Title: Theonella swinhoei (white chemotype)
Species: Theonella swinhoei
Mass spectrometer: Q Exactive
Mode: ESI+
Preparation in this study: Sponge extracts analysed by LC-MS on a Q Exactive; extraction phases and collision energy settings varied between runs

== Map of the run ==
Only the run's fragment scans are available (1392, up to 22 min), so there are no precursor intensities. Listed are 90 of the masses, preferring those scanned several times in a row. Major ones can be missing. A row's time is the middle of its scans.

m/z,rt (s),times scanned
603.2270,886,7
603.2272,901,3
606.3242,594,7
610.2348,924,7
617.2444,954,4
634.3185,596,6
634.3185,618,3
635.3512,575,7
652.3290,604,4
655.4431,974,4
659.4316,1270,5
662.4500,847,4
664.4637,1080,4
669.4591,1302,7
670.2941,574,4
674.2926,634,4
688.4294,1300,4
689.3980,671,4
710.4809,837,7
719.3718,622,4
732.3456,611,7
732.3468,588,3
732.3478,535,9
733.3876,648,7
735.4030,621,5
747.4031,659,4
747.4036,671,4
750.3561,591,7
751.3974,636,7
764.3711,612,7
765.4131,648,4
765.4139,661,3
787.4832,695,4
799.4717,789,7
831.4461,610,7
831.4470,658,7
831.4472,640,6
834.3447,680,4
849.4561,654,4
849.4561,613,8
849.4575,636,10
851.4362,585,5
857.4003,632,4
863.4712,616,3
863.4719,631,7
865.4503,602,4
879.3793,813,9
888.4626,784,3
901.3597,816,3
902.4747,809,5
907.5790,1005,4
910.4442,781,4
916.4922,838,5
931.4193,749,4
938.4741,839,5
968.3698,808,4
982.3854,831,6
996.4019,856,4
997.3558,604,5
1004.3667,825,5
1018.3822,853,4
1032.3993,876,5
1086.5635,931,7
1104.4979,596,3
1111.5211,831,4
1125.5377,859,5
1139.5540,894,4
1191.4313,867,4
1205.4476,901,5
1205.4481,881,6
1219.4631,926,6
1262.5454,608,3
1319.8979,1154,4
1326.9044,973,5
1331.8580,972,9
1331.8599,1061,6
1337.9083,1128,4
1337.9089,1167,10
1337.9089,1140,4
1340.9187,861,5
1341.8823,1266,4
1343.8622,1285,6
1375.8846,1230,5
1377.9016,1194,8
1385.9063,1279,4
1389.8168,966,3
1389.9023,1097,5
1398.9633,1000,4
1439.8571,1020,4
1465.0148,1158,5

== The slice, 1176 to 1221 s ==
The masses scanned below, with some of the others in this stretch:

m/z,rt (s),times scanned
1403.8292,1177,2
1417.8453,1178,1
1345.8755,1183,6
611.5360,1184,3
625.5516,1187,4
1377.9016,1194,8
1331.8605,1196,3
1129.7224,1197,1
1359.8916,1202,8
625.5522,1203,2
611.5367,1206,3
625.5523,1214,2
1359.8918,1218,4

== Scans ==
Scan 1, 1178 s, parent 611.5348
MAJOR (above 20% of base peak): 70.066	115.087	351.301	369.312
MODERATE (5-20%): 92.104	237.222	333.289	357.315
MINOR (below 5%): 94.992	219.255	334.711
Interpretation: Level 3: related to the [M+H]+ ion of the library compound, CCCCCCCCCCCCCCC(=O)OC(CCCCCCC)CCCCCCC(=O)NC(CCCN)C(=O)O, with +CH2 (+14.0157 Da). Ion C36H71N2O5+, neutral C36H70N2O5. Reads as one more CH2 (methylated form or homolog). Treat the relationship as a lead only.
Peak assignments: 70.066 C4H8N+; 115.087 C5H11N2O+; 237.222 C16H29O+; 351.301 C21H39N2O2+; 369.312 C21H41N2O3+

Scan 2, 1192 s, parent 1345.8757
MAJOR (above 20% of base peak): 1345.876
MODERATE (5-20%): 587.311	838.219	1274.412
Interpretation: Best ion formula, uncertain: C73H126NaO20+. This scan alone may not settle the call.

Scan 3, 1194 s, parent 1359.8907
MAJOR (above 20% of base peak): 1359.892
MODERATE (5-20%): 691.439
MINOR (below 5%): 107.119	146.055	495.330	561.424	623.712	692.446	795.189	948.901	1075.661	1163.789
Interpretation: Best ion formula, uncertain: C74H128NaO20+.

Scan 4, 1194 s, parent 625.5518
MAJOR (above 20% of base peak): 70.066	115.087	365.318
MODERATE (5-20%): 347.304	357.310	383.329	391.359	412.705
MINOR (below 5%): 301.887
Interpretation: Likely formula C37H72N2O5 ([M+H]+, ion C37H73N2O5+). Likely class: Carboxylic acids and derivatives.
Chance of each structure for C37H72N2O5 [M+H]+: Ornithine-containing lipid, CC(C)CCCCCCCCCCCC(=O)OC(CCCCCCCCCCCC(C)C)CC(=O)NC(CCCN)C(=O)O 19%; CCCCCCCCCCCCCCC(CC(=O)NC(CCCN)C(=O)O)OC(=O)CCCCCCCCCCCC(C)C (in silico) 5%; not listed 76%
Peak assignments: 70.066 C4H8N+; 115.087 C5H11N2O+; 365.318 C22H41N2O2+; 383.329 C22H43N2O3+; 391.359 C26H47O2+

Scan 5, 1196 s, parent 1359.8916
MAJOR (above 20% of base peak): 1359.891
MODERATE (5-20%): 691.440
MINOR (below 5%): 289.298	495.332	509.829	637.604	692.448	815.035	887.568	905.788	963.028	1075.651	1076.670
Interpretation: Best ion formula, uncertain: C74H128NaO20+.

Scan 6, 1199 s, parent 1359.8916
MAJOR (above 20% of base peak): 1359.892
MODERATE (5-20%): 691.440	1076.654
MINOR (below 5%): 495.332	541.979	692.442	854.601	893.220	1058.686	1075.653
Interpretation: Best ion formula, uncertain: C74H128NaO20+.

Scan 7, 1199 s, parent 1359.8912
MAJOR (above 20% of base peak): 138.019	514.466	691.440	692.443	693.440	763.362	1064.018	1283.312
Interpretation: Best ion formula, uncertain: C74H128NaO20+. Some main peaks are unassigned, so the spectrum may be mixed.

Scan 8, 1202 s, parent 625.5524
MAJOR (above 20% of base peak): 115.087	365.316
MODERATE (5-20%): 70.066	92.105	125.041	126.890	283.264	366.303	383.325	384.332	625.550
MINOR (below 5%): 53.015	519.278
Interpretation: Likely formula C37H72N2O5 ([M+H]+, ion C37H73N2O5+). Likely class: Carboxylic acids and derivatives.
Chance of each structure for C37H72N2O5 [M+H]+: Ornithine-containing lipid, CC(C)CCCCCCCCCCCC(=O)OC(CCCCCCCCCCCC(C)C)CC(=O)NC(CCCN)C(=O)O 19%; CCCCCCCCCCCCCCC(CC(=O)NC(CCCN)C(=O)O)OC(=O)CCCCCCCCCCCC(C)C (in silico) 5%; not listed 76%
Peak assignments: 70.066 C4H8N+; 115.087 C5H11N2O+; 283.264 C18H35O2+; 365.316 C22H41N2O2+; 366.303 C22H40NO3+; 625.550 precursor

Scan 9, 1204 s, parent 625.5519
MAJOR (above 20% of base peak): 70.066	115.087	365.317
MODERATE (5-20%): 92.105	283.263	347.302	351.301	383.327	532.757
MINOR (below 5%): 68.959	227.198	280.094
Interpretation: Likely formula C37H72N2O5 ([M+H]+, ion C37H73N2O5+). Likely class: Carboxylic acids and derivatives.
Chance of each structure for C37H72N2O5 [M+H]+: Ornithine-containing lipid, CC(C)CCCCCCCCCCCC(=O)OC(CCCCCCCCCCCC(C)C)CC(=O)NC(CCCN)C(=O)O 19%; CCCCCCCCCCCCCCC(CC(=O)NC(CCCN)C(=O)O)OC(=O)CCCCCCCCCCCC(C)C (in silico) 5%; not listed 76%
Peak assignments: 70.066 C4H8N+; 115.087 C5H11N2O+; 283.263 C18H35O2+; 351.301 C21H39N2O2+; 365.317 C22H41N2O2+; 383.327 C22H43N2O3+

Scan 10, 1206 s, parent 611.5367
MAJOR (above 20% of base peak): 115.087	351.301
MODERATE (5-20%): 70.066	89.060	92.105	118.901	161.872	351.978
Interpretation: Likely formula C36H70N2O5 ([M+H]+, ion C36H71N2O5+). Likely class: Carboxylic acids and derivatives.
Chance of each structure for C36H70N2O5 [M+H]+: CCCCCCCCCCCCCC(CC(=O)NC(CCCN)C(=O)O)OC(=O)CCCCCCCCCCCC(C)C (in silico) 8%; CC(C)CCCCCCCCCCCC(=O)OC(CCCCCCCCCCC(C)C)CC(=O)NC(CCCN)C(=O)O (in silico) 3%; not listed 89%
Peak assignments: 70.066 C4H8N+; 115.087 C5H11N2O+; 351.301 C21H39N2O2+

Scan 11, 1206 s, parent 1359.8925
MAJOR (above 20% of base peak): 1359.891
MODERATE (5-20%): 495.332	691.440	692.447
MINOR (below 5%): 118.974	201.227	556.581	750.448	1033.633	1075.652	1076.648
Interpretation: Best ion formula, uncertain: C74H128NaO20+.

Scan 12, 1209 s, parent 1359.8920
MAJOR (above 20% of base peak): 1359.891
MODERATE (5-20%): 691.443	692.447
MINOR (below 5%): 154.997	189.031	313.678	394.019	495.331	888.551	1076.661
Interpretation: Best ion formula, uncertain: C74H128NaO20+.

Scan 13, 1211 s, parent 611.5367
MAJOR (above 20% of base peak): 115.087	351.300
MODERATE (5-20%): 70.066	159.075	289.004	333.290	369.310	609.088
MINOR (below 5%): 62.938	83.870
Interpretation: Fragments with one fitting formula: 115.087 C5H11N2O+. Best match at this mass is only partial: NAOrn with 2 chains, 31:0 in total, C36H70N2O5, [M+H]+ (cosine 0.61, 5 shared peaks).

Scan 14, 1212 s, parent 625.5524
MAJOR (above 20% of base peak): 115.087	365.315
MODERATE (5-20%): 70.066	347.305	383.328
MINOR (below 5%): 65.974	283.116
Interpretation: Likely formula C37H72N2O5 ([M+H]+, ion C37H73N2O5+). Likely class: Carboxylic acids and derivatives.
Chance of each structure for C37H72N2O5 [M+H]+: Ornithine-containing lipid, CC(C)CCCCCCCCCCCC(=O)OC(CCCCCCCCCCCC(C)C)CC(=O)NC(CCCN)C(=O)O 19%; CCCCCCCCCCCCCCC(CC(=O)NC(CCCN)C(=O)O)OC(=O)CCCCCCCCCCCC(C)C (in silico) 5%; not listed 76%
Peak assignments: 70.066 C4H8N+; 115.087 C5H11N2O+; 383.328 C22H43N2O3+

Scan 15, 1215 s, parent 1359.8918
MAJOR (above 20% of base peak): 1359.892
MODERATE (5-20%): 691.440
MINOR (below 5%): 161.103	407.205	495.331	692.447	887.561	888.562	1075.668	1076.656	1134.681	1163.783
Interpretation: Best ion formula, uncertain: C74H128NaO20+.

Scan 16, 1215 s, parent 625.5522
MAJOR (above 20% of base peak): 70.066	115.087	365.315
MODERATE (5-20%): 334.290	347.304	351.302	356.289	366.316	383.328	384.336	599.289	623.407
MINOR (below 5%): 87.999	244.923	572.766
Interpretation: Likely formula C37H72N2O5 ([M+H]+, ion C37H73N2O5+). Likely class: Carboxylic acids and derivatives.
Chance of each structure for C37H72N2O5 [M+H]+: Ornithine-containing lipid, CC(C)CCCCCCCCCCCC(=O)OC(CCCCCCCCCCCC(C)C)CC(=O)NC(CCCN)C(=O)O 19%; CCCCCCCCCCCCCCC(CC(=O)NC(CCCN)C(=O)O)OC(=O)CCCCCCCCCCCC(C)C (in silico) 5%; not listed 76%
Peak assignments: 70.066 C4H8N+; 115.087 C5H11N2O+; 351.302 C21H39N2O2+; 383.328 C22H43N2O3+

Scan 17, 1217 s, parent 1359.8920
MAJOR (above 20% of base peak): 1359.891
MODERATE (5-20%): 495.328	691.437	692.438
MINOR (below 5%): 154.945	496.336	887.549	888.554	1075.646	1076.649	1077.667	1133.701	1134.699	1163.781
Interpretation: Best ion formula, uncertain: C74H128NaO20+.

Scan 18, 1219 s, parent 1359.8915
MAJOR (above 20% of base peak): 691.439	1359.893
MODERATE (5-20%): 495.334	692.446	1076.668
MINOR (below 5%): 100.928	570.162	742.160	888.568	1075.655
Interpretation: Best ion formula, uncertain: C74H128NaO20+.

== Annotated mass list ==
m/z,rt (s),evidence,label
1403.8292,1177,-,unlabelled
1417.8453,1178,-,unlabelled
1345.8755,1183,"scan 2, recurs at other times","tentatively C73H126NaO20+ (perhaps background, or a peak's tail)"
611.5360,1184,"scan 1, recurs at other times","probably C36H70N2O5 [M+H]+ (perhaps background, or a peak's tail)"
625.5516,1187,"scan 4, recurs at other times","probably C37H72N2O5 [M+H]+ (perhaps background, or a peak's tail)"
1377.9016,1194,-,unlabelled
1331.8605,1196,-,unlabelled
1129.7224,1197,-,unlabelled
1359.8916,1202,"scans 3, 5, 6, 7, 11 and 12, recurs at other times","tentatively C74H128NaO20+ (perhaps background, or a peak's tail)"
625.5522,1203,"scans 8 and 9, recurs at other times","probably C37H72N2O5 [M+H]+ (perhaps background, or a peak's tail)"
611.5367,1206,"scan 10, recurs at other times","probably C36H70N2O5 [M+H]+ (perhaps background, or a peak's tail)"
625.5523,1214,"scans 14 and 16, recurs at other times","probably C37H72N2O5 [M+H]+ (perhaps background, or a peak's tail)"
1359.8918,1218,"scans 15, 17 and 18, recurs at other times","tentatively C74H128NaO20+ (perhaps background, or a peak's tail)"